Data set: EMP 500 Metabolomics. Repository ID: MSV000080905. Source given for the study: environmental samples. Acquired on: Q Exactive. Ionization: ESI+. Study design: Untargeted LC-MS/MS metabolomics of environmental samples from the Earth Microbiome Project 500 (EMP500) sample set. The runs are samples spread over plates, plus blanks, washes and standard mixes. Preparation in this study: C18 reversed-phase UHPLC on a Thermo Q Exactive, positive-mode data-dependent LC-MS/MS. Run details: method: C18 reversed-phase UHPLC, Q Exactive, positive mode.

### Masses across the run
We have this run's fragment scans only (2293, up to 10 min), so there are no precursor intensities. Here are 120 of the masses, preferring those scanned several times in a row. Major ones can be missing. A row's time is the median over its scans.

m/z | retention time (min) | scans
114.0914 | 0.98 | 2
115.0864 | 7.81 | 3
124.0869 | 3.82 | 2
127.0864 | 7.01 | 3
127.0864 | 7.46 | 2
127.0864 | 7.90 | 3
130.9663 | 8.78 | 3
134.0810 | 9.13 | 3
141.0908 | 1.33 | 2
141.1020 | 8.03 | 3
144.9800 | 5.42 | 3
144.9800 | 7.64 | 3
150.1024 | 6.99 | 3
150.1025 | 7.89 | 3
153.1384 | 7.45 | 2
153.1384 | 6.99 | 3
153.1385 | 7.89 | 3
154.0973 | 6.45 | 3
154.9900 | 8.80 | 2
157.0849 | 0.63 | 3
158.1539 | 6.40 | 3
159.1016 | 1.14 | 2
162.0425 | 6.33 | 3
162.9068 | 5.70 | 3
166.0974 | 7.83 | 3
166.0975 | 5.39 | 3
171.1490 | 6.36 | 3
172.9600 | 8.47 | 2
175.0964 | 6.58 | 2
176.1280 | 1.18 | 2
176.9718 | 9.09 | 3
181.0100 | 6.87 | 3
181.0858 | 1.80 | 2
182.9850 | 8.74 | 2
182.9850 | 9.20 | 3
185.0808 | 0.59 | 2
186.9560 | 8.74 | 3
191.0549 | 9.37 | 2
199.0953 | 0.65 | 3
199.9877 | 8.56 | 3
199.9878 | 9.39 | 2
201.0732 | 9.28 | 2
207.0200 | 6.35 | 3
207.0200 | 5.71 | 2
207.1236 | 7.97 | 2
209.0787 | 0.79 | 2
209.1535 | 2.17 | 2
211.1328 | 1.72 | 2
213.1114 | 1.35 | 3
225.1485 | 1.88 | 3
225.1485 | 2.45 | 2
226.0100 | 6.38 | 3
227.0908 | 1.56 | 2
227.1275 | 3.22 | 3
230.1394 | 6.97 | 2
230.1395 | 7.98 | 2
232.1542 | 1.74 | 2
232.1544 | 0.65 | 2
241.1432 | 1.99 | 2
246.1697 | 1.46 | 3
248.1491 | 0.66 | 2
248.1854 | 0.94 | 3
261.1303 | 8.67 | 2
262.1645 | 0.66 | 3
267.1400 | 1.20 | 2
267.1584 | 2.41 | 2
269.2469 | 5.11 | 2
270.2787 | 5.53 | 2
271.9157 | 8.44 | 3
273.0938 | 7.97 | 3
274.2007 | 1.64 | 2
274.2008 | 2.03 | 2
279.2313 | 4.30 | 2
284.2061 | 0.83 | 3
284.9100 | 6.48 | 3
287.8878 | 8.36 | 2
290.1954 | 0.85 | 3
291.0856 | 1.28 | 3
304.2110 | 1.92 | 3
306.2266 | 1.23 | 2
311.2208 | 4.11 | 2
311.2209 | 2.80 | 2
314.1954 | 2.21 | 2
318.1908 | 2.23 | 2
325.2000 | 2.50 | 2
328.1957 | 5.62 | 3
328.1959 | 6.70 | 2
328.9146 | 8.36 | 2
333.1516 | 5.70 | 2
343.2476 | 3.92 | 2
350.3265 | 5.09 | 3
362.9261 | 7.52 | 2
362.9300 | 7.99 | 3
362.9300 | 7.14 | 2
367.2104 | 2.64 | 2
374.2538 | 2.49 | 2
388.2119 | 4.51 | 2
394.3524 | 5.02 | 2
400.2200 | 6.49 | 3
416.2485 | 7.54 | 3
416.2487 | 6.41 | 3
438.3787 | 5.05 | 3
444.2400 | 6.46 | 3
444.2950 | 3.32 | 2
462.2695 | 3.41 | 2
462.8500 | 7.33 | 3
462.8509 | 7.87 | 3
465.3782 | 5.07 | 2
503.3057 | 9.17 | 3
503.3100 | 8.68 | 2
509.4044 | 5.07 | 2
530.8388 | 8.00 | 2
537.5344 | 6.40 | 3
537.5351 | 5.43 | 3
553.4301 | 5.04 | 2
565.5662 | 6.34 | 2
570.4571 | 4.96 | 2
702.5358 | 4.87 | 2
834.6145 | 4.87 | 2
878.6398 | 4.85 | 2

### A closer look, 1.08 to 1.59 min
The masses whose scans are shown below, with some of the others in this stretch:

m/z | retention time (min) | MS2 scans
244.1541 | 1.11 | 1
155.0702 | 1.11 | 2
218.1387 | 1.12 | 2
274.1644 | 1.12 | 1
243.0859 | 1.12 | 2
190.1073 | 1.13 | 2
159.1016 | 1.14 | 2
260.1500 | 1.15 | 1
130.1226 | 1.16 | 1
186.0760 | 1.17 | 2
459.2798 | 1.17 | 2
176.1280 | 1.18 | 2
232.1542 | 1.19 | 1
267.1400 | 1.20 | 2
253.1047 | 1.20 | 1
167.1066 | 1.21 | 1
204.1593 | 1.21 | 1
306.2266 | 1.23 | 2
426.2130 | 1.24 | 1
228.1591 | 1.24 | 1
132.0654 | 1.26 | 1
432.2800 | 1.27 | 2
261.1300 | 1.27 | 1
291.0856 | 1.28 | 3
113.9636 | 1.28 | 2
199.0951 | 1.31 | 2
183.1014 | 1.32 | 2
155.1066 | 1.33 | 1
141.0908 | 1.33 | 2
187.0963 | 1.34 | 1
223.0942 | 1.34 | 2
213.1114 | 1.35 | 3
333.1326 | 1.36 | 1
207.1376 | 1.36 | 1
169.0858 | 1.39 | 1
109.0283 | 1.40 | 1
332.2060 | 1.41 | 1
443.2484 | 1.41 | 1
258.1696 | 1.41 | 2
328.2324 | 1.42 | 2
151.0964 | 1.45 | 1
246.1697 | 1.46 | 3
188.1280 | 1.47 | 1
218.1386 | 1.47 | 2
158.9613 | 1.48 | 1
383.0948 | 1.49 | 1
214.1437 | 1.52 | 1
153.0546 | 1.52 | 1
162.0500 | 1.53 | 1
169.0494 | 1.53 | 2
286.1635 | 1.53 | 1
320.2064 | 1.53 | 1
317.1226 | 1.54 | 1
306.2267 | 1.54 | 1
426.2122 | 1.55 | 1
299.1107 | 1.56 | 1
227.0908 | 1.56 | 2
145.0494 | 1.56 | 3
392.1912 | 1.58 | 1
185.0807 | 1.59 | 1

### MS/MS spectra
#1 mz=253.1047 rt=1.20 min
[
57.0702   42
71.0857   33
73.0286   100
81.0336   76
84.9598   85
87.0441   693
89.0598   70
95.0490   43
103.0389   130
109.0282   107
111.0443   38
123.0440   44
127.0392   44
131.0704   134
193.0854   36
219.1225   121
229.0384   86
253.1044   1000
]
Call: C11H18NaO5+; most likely C11H18O5 as [M+Na]+. No structure assigned. A better scan would help confirm this.
Peak formulas, by exact mass: m/z 57.0702 C4H9+; m/z 71.0857 C5H11+; m/z 73.0286 C3H5O2+; m/z 81.0336 C5H5O+; m/z 87.0441 C4H7O2+; m/z 89.0598 C4H9O2+; m/z 95.0490 C6H7O+; m/z 103.0389 C4H7O3+; m/z 109.0282 C6H5O2+; m/z 111.0443 C6H7O2+; m/z 123.0440 C7H7O2+; m/z 127.0392 C6H7O3+; m/z 131.0704 C6H11O3+; m/z 193.0854 C11H13O3+; m/z 253.1044 C11H18NaO5+ precursor

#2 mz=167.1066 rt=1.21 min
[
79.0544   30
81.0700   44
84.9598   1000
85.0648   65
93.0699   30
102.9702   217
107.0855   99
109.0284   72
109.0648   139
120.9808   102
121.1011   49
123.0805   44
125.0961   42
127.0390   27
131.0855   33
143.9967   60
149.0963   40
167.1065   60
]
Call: C10H15O2+; most likely C10H14O2 as [M+H]+. No structure assigned. Some main peaks are unassigned, so the spectrum may be mixed.

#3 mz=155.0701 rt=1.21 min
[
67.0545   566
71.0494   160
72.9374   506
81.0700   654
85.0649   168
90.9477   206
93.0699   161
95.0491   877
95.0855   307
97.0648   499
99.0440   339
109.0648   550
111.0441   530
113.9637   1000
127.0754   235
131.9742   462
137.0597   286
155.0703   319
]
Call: Ion formula C8H11O3+; adduct and structure open.
Peak formulas, by exact mass: m/z 67.0545 C5H7+ (loss of C3H4O3); m/z 71.0494 C4H7O+ (loss of C4H4O2); m/z 81.0700 C6H9+ (loss of C2H2O3); m/z 85.0649 C5H9O+ (loss of C3H2O2); m/z 93.0699 C7H9+ (loss of CH2O3); m/z 95.0491 C6H7O+ (loss of C2H4O2); m/z 97.0648 C6H9O+ (loss of C2H2O2); m/z 99.0440 C5H7O2+ (loss of C3H4O); m/z 109.0648 C7H9O+ (loss of CH2O2); m/z 111.0441 C6H7O2+ (loss of C2H4O); m/z 127.0754 C7H11O2+ (loss of CO); m/z 137.0597 C8H9O2+ (loss of H2O); m/z 155.0703 C8H11O3+ precursor

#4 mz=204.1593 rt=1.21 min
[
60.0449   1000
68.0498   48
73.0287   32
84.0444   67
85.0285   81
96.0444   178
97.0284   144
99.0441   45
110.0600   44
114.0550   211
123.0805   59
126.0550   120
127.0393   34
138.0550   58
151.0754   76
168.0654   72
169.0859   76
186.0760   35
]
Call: C10H22NO3+; most likely C10H21NO3 as [M+H]+. No structure assigned.
Chance of each structure for C10H21NO3 [M+H]+: 0.08 CCCCCC(C)NC(CO)C(=O)O; 0.92 none of these
Peak formulas, by exact mass: m/z 60.0449 C2H6NO+; m/z 68.0498 C4H6N+; m/z 84.0444 C4H6NO+; m/z 85.0285 C4H5O2+; m/z 96.0444 C5H6NO+; m/z 97.0284 C5H5O2+; m/z 99.0441 C5H7O2+; m/z 110.0600 C6H8NO+; m/z 123.0805 C8H11O+

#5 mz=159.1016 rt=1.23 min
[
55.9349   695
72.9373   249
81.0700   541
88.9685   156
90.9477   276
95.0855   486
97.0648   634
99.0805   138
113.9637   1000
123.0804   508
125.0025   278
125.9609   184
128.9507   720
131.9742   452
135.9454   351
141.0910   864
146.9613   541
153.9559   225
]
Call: C8H15O3+; most likely C8H14O3 as [M+H]+. No structure assigned. Some main peaks are unassigned, so the spectrum may be mixed.

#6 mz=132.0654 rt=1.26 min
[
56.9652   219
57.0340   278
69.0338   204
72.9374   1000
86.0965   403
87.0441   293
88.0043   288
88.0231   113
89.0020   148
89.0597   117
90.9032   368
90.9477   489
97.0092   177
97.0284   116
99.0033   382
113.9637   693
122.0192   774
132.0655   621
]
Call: Tentative composition C5H10NO3+. Some main peaks are unassigned, so the spectrum may be mixed.

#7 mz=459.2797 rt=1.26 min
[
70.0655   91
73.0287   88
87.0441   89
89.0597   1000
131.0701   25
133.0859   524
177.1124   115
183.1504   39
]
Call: [M+H]+ of C20H42O11; best candidate, uncertain: decaethylene glycol, OCCOCCOCCOCCOCCOCCOCCOCCOCCOCCO. Likely class: Organooxygen compounds.
Chance of each structure for C20H42O11 [M+H]+: 0.67 decaethylene glycol, OCCOCCOCCOCCOCCOCCOCCOCCOCCOCCO; 0.33 none of these
Peak formulas, by exact mass: m/z 73.0287 C3H5O2+; m/z 87.0441 C4H7O2+; m/z 89.0597 C4H9O2+; m/z 133.0859 C6H13O3+; m/z 177.1124 C8H17O4+

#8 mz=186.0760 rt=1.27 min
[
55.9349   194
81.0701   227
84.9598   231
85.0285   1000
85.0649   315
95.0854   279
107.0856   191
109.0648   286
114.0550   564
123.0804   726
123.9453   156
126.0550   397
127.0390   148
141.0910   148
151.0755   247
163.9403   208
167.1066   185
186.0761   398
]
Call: Tentative composition C8H12NO4+.
Peak formulas, by exact mass: m/z 81.0701 C6H9+; m/z 85.0285 C4H5O2+; m/z 85.0649 C5H9O+; m/z 95.0854 C7H11+ (loss of CHNO4); m/z 109.0648 C7H9O+ (loss of CH3NO3); m/z 114.0550 C5H8NO2+ (loss of C3H4O2); m/z 126.0550 C6H8NO2+ (loss of C2H4O2); m/z 127.0390 C6H7O3+ (loss of C2H5NO); m/z 186.0761 C8H12NO4+ precursor

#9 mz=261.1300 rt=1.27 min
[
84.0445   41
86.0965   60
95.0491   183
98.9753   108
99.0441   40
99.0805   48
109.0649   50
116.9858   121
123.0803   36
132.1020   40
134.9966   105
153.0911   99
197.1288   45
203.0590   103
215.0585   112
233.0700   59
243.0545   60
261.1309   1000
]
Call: Low-mass fragments fit 123.0803 C8H11O+, 109.0649 C7H9O+, 99.0805 C6H11O+, 95.0491 C6H7O+.

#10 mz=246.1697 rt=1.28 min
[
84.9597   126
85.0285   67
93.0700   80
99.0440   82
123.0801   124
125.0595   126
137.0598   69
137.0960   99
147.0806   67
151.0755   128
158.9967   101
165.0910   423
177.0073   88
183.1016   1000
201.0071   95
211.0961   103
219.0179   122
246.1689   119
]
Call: C12H24NO4+; most likely C12H20O4 as [M+NH4]+. No structure assigned.
Peak formulas, by exact mass: m/z 85.0285 C4H5O2+; m/z 93.0700 C7H9+; m/z 99.0440 C5H7O2+; m/z 123.0801 C8H11O+; m/z 125.0595 C7H9O2+; m/z 137.0960 C9H13O+; m/z 147.0806 C10H11O+; m/z 151.0755 C9H11O2+; m/z 165.0910 C10H13O2+; m/z 183.1016 C10H15O3+; m/z 246.1689 C12H24NO4+ precursor

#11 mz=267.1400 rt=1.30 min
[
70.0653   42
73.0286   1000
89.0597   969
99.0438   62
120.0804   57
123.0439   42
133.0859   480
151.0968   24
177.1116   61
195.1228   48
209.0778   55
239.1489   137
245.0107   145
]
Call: Low-mass fragments fit 89.0597 C4H9O2+, 73.0286 C3H5O2+. Commonly read as 89.0597 (polyethylene glycol unit), though other structures fit.

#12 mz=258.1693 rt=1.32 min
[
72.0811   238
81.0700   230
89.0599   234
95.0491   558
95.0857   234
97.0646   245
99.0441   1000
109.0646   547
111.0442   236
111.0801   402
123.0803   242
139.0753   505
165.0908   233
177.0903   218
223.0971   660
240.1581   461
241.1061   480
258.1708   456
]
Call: Tentative composition C13H24NO4+.
Peak formulas, by exact mass: m/z 81.0700 C6H9+; m/z 89.0599 C4H9O2+; m/z 95.0491 C6H7O+; m/z 95.0857 C7H11+; m/z 97.0646 C6H9O+; m/z 99.0441 C5H7O2+; m/z 109.0646 C7H9O+; m/z 111.0442 C6H7O2+; m/z 111.0801 C7H11O+; m/z 123.0803 C8H11O+; m/z 139.0753 C8H11O2+; m/z 165.0908 C10H13O2+; m/z 177.0903 C11H13O2+; m/z 258.1708 C13H24NO4+ precursor

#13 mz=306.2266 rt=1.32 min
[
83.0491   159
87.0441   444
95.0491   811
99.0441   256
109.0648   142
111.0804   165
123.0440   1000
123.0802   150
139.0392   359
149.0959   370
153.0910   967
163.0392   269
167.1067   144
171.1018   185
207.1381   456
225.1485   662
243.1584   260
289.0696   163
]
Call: Tentative composition C15H32NO5+. A better scan would help confirm this.
Peak formulas, by exact mass: m/z 83.0491 C5H7O+; m/z 87.0441 C4H7O2+; m/z 95.0491 C6H7O+; m/z 99.0441 C5H7O2+; m/z 109.0648 C7H9O+; m/z 111.0804 C7H11O+; m/z 123.0440 C7H7O2+; m/z 123.0802 C8H11O+; m/z 139.0392 C7H7O3+; m/z 149.0959 C10H13O+; m/z 153.0910 C9H13O2+; m/z 167.1067 C10H15O2+; m/z 207.1381 C13H19O2+; m/z 225.1485 C13H21O3+; m/z 243.1584 C13H23O4+

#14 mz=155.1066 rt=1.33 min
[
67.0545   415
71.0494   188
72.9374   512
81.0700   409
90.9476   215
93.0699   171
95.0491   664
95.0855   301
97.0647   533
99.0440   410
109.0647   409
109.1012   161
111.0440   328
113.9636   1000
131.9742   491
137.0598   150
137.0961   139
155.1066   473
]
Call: C9H15O2+; most likely C9H14O2 as [M+H]+. No structure assigned.
Peak formulas, by exact mass: m/z 67.0545 C5H7+ (loss of C4H8O2); m/z 71.0494 C4H7O+ (loss of C5H8O); m/z 81.0700 C6H9+ (loss of C3H6O2); m/z 93.0699 C7H9+ (loss of C2H6O2); m/z 95.0491 C6H7O+ (loss of C3H8O); m/z 95.0855 C7H11+ (loss of C2H4O2); m/z 97.0647 C6H9O+ (loss of C3H6O); m/z 99.0440 C5H7O2+ (loss of C4H8); m/z 109.0647 C7H9O+ (loss of C2H6O); m/z 109.1012 C8H13+ (loss of CH2O2); m/z 111.0440 C6H7O2+ (loss of C3H8); m/z 137.0961 C9H13O+ (loss of H2O); m/z 155.1066 C9H15O2+ precursor

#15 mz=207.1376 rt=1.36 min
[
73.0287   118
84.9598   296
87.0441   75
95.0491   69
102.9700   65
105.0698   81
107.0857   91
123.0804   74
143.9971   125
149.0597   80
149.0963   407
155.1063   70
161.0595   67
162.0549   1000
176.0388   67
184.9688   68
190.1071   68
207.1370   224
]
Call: Ion formula C13H19O2+; adduct and structure open. Some main peaks are unassigned, so the spectrum may be mixed.

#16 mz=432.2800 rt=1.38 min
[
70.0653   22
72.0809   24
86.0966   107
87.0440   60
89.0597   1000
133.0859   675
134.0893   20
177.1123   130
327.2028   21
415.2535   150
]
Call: Likely Nonaethylene glycol, OCCOCCOCCOCCOCCOCCOCCOCCOCCO (C18H38O10, [M+NH4]+). Likely class: Organooxygen compounds.
Chance of each structure for C18H38O10 [M+NH4]+: 0.87 Nonaethylene glycol, OCCOCCOCCOCCOCCOCCOCCOCCOCCO; 0.13 none of these
Peak formulas, by exact mass: m/z 87.0440 C4H7O2+; m/z 89.0597 C4H9O2+; m/z 133.0859 C6H13O3+; m/z 177.1123 C8H17O4+; m/z 415.2535 C18H39O10+ (loss of NH3)

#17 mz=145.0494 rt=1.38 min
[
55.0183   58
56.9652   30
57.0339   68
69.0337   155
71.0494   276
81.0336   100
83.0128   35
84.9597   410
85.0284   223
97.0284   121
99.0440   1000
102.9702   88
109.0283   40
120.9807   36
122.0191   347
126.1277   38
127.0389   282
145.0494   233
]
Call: Tentative composition C6H9O4+.
Peak formulas, by exact mass: m/z 55.0183 C3H3O+ (loss of C3H6O3); m/z 57.0339 C3H5O+ (loss of C3H4O3); m/z 69.0337 C4H5O+ (loss of C2H4O3); m/z 71.0494 C4H7O+ (loss of C2H2O3); m/z 81.0336 C5H5O+ (loss of CH2O2 + H2O); m/z 85.0284 C4H5O2+ (loss of C2H4O2); m/z 97.0284 C5H5O2+ (loss of CH4O2); m/z 99.0440 C5H7O2+ (loss of CH2O2); m/z 109.0283 C6H5O2+ (loss of 2 H2O); m/z 127.0389 C6H7O3+ (loss of H2O); m/z 145.0494 C6H9O4+ precursor

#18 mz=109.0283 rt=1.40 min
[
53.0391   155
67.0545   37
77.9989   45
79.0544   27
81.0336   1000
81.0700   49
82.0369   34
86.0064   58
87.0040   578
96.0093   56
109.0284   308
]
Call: Ion formula C6H5O2+; adduct and structure open.
Peak formulas, by exact mass: m/z 53.0391 C4H5+ (loss of C2O2); m/z 81.0336 C5H5O+ (loss of CO); m/z 109.0284 C6H5O2+ precursor

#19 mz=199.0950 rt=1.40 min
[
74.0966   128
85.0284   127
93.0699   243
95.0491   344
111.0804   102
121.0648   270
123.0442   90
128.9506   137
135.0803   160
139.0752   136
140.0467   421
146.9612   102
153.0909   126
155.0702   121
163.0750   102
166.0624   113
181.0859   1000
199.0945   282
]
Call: Precursor loses 2 H2O to 163.0750, CH2O2 + H2O to 135.0803. Low-mass fragments fit 155.0702 C8H11O3+, 135.0803 C9H11O+, 123.0442 C7H7O2+, 121.0648 C8H9O+, 111.0804 C7H11O+, 95.0491 C6H7O+, 93.0699 C7H9+, 85.0284 C4H5O2+.

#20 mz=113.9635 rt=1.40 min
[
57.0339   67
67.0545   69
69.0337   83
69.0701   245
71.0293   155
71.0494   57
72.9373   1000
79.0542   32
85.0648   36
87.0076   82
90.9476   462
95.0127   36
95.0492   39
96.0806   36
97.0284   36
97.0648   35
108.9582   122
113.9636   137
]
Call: Probably not a sample metabolite as such: iron adduct ion, FeC2H4NO+.

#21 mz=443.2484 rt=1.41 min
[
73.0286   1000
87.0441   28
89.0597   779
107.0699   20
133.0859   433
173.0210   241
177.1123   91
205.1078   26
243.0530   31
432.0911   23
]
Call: C19H39O11+; most likely C19H38O11 as [M+H]+. No structure assigned.
Chance of each structure for C19H38O11 [M+H]+: 0.17 O=COCCOCCOCCOCCOCCOCCOCCOCCOCCO (in silico); 0.05 O=C(O)CCOCCOCCOCCOCCOCCOCCOCCOCCO; 0.78 none of these
Peak formulas, by exact mass: m/z 73.0286 C3H5O2+; m/z 89.0597 C4H9O2+; m/z 133.0859 C6H13O3+; m/z 177.1123 C8H17O4+

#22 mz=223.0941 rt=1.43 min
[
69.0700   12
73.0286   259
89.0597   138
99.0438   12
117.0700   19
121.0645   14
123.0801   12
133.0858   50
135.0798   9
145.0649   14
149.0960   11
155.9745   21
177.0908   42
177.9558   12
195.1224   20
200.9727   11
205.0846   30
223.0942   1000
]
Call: C10H16NaO4+; most likely C10H16O4 as [M+Na]+. No structure assigned. This ion alone may not settle the call.
Peak formulas, by exact mass: m/z 69.0700 C5H9+; m/z 73.0286 C3H5O2+; m/z 89.0597 C4H9O2+; m/z 99.0438 C5H7O2+; m/z 117.0700 C9H9+; m/z 121.0645 C8H9O+; m/z 123.0801 C8H11O+; m/z 133.0858 C6H13O3+ (loss of C4H3NaO); m/z 145.0649 C10H9O+; m/z 149.0960 C10H13O+; m/z 223.0942 C10H16NaO4+ precursor

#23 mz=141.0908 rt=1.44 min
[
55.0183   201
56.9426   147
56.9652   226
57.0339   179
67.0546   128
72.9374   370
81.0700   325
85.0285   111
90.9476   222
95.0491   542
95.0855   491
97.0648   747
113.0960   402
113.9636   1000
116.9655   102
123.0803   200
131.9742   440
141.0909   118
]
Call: C8H13O2+; most likely C8H12O2 as [M+H]+. No structure assigned.
Peak formulas, by exact mass: m/z 55.0183 C3H3O+ (loss of C5H10O); m/z 57.0339 C3H5O+ (loss of C5H8O); m/z 67.0546 C5H7+ (loss of C3H6O2); m/z 81.0700 C6H9+ (loss of C2H4O2); m/z 85.0285 C4H5O2+ (loss of C4H8); m/z 95.0491 C6H7O+ (loss of C2H6O); m/z 95.0855 C7H11+ (loss of CH2O2); m/z 97.0648 C6H9O+ (loss of C2H4O); m/z 113.0960 C7H13O+ (loss of CO); m/z 123.0803 C8H11O+ (loss of H2O); m/z 141.0909 C8H13O2+ precursor

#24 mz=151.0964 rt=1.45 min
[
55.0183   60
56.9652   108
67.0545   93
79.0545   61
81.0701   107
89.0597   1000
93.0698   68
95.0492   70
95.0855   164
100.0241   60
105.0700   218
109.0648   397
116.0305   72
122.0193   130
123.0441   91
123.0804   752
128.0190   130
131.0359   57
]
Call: [M+H]+ of C6H14O4; best candidate, uncertain: Triethylene glycol, OCCOCCOCCO. Some main peaks are unassigned, so the spectrum may be mixed.

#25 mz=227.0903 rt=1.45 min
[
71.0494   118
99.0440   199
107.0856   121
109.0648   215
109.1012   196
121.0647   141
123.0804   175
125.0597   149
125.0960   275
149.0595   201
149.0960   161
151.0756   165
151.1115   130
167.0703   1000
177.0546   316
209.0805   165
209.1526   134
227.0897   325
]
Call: Tentative composition C11H15O5+.
Peak formulas, by exact mass: m/z 71.0494 C4H7O+; m/z 99.0440 C5H7O2+; m/z 107.0856 C8H11+; m/z 109.0648 C7H9O+; m/z 109.1012 C8H13+; m/z 121.0647 C8H9O+; m/z 123.0804 C8H11O+; m/z 125.0597 C7H9O2+; m/z 125.0960 C8H13O+; m/z 149.0595 C9H9O2+ (loss of C2H6O3); m/z 149.0960 C10H13O+ (loss of CH2O4); m/z 151.0756 C9H11O2+ (loss of C2H4O3); m/z 167.0703 C9H11O3+ (loss of C2H4O2); m/z 177.0546 C10H9O3+; m/z 209.0805 C11H13O4+ (loss of H2O); m/z 227.0897 C11H15O5+ precursor

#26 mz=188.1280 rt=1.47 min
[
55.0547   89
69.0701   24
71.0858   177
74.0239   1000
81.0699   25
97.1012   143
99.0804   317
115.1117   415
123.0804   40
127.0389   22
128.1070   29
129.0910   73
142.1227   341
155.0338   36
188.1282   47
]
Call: Likely 2-amino-4-oxononanoic acid, CCCCCC(=O)CC(N)C(=O)O (C9H17NO3, [M+H]+). Likely class: Carboxylic acids and derivatives.
Chance of each structure for C9H17NO3 [M+H]+: 0.70 2-amino-4-oxononanoic acid, CCCCCC(=O)CC(N)C(=O)O; 0.30 none of these
Peak formulas, by exact mass: m/z 55.0547 C4H7+; m/z 71.0858 C5H11+; m/z 74.0239 C2H4NO2+; m/z 97.1012 C7H13+ (loss of C2H5NO3); m/z 99.0804 C6H11O+ (loss of C3H7NO2); m/z 115.1117 C7H15O+ (loss of C2H3NO2); m/z 129.0910 C7H13O2+ (loss of C2H5NO); m/z 142.1227 C8H16NO+ (loss of CH2O2); m/z 188.1282 C9H18NO3+ precursor

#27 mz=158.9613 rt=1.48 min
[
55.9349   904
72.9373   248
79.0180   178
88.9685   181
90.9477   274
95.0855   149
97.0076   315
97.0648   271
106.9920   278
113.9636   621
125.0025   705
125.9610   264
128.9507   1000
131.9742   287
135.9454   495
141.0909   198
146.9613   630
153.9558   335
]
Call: Likely salt cluster ion.

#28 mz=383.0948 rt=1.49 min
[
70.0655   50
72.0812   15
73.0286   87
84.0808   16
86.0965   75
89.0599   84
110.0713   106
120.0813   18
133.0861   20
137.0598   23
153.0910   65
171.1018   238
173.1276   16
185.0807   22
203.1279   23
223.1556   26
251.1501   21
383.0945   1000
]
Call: Formula candidates: C14H19N6O3S2+, score 0.27. Low-mass fragments fit 171.1018 C9H15O3+, 133.0861 C6H13O3+, 120.0813 C8H10N+, 110.0713 C5H8N3+, 89.0599 C4H9O2+, 86.0965 C5H12N+, 84.0808 C5H10N+, 73.0286 C3H5O2+, 72.0812 C4H10N+, 70.0655 C4H8N+. Commonly read as 110.0713 (histidine immonium), 89.0599 (polyethylene glycol unit), 86.0965 (leucine or isoleucine immonium), though other structures fit.

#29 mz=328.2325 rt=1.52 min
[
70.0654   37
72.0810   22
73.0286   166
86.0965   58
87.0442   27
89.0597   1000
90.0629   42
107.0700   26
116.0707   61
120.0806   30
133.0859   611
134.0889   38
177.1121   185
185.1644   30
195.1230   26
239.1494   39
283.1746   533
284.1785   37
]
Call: [M+NH4]+ of C14H30O7; best candidate, uncertain: CCOCCOCCOCCOCCOCCOCCO. Likely class: Organooxygen compounds.
Chance of each structure for C14H30O7 [M+NH4]+: 0.61 CCOCCOCCOCCOCCOCCOCCO; 0.39 none of these
Peak formulas, by exact mass: m/z 73.0286 C3H5O2+; m/z 89.0597 C4H9O2+; m/z 133.0859 C6H13O3+; m/z 177.1121 C8H17O4+; m/z 283.1746 C12H27O7+ (loss of C2H7N)

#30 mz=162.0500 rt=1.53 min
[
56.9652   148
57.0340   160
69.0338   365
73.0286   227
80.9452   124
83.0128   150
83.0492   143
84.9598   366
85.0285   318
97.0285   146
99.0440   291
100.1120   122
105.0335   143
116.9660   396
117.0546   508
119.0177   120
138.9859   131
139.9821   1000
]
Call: No annotation.

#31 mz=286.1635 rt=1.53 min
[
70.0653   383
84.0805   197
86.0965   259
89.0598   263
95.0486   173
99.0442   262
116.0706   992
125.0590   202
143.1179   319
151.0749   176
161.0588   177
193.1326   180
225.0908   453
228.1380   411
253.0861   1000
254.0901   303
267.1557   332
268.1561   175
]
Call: Tentative composition C14H24NO5+. A better scan would help confirm this.

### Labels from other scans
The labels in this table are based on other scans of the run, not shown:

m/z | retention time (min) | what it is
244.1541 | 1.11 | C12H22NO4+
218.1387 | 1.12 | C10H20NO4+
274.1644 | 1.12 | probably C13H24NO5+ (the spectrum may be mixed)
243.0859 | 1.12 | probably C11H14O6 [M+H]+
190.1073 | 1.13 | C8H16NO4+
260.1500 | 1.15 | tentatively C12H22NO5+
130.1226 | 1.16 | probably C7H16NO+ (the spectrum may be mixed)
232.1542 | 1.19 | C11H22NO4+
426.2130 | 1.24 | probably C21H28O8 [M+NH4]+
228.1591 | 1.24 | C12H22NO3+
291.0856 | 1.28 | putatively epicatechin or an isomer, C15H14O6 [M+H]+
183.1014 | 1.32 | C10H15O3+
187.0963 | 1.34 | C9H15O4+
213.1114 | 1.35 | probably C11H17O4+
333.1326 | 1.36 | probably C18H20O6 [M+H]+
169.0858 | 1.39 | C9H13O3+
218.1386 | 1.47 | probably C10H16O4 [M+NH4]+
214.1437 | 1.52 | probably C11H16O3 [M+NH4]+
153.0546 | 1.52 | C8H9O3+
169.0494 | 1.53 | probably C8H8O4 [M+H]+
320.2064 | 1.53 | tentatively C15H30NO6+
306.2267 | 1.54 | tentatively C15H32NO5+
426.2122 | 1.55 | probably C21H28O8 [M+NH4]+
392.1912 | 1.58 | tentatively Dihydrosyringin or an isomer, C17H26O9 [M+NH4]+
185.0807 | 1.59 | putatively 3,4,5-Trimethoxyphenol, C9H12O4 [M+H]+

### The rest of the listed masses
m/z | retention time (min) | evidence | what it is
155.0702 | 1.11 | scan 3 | C8H11O3+
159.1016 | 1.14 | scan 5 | probably C8H14O3 [M+H]+ (the spectrum may be mixed)
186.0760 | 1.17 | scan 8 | tentatively C8H12NO4+
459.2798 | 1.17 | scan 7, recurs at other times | tentatively decaethylene glycol, C20H42O11 [M+H]+, usually a lab contaminant (perhaps background, or a peak's tail)
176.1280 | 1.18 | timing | probably [M+NH4]+ of the molecule that gives 159.1016 (C8H14O3)
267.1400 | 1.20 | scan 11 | unknown
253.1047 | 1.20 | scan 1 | probably C11H18O5 [M+Na]+
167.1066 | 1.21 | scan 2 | probably C10H14O2 [M+H]+ (the spectrum may be mixed)
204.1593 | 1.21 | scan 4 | probably C10H21NO3 [M+H]+
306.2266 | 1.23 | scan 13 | tentatively C15H32NO5+
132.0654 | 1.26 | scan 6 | tentatively C5H10NO3+ (the spectrum may be mixed)
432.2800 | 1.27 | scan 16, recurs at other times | likely Nonaethylene glycol, C18H38O10 [M+NH4]+, usually a lab contaminant (perhaps background, or a peak's tail)
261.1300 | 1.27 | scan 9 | unknown
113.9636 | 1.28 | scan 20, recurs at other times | probably an iron adduct ion (perhaps background, or a peak's tail)
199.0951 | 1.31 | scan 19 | unknown
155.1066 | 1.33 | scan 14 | probably C9H14O2 [M+H]+
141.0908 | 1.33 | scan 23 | probably C8H12O2 [M+H]+
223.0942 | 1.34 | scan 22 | probably C10H16O4 [M+Na]+
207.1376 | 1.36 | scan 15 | probably C13H19O2+ (the spectrum may be mixed)
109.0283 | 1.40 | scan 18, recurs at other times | C6H5O2+ (perhaps background, or a peak's tail)
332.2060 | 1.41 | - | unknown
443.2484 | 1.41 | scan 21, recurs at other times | probably C19H38O11 [M+H]+ (perhaps background, or a peak's tail)
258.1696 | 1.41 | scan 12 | tentatively C13H24NO4+
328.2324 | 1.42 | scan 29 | tentatively CCOCCOCCOCCOCCOCCOCCO, C14H30O7 [M+NH4]+, usually a lab contaminant
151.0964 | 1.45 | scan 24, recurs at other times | tentatively Triethylene glycol, C6H14O4 [M+H]+ (the spectrum may be mixed), usually a lab contaminant (perhaps background, or a peak's tail)
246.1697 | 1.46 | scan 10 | probably C12H20O4 [M+NH4]+
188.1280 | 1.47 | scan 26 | likely 2-amino-4-oxononanoic acid, C9H17NO3 [M+H]+
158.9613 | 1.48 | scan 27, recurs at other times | probably a salt cluster ion (perhaps background, or a peak's tail)
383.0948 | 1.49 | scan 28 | unknown
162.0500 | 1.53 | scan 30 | unknown
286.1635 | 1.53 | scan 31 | tentatively C14H24NO5+
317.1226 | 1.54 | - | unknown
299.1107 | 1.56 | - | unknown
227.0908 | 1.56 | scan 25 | tentatively C11H15O5+
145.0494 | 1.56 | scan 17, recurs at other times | tentatively C6H9O4+ (perhaps background, or a peak's tail)

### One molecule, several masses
- At 1.14 min, 2 masses probably come from one molecule, C8H14O3: 159.1016 [M+H]+ and 176.1280 [M+NH4]+.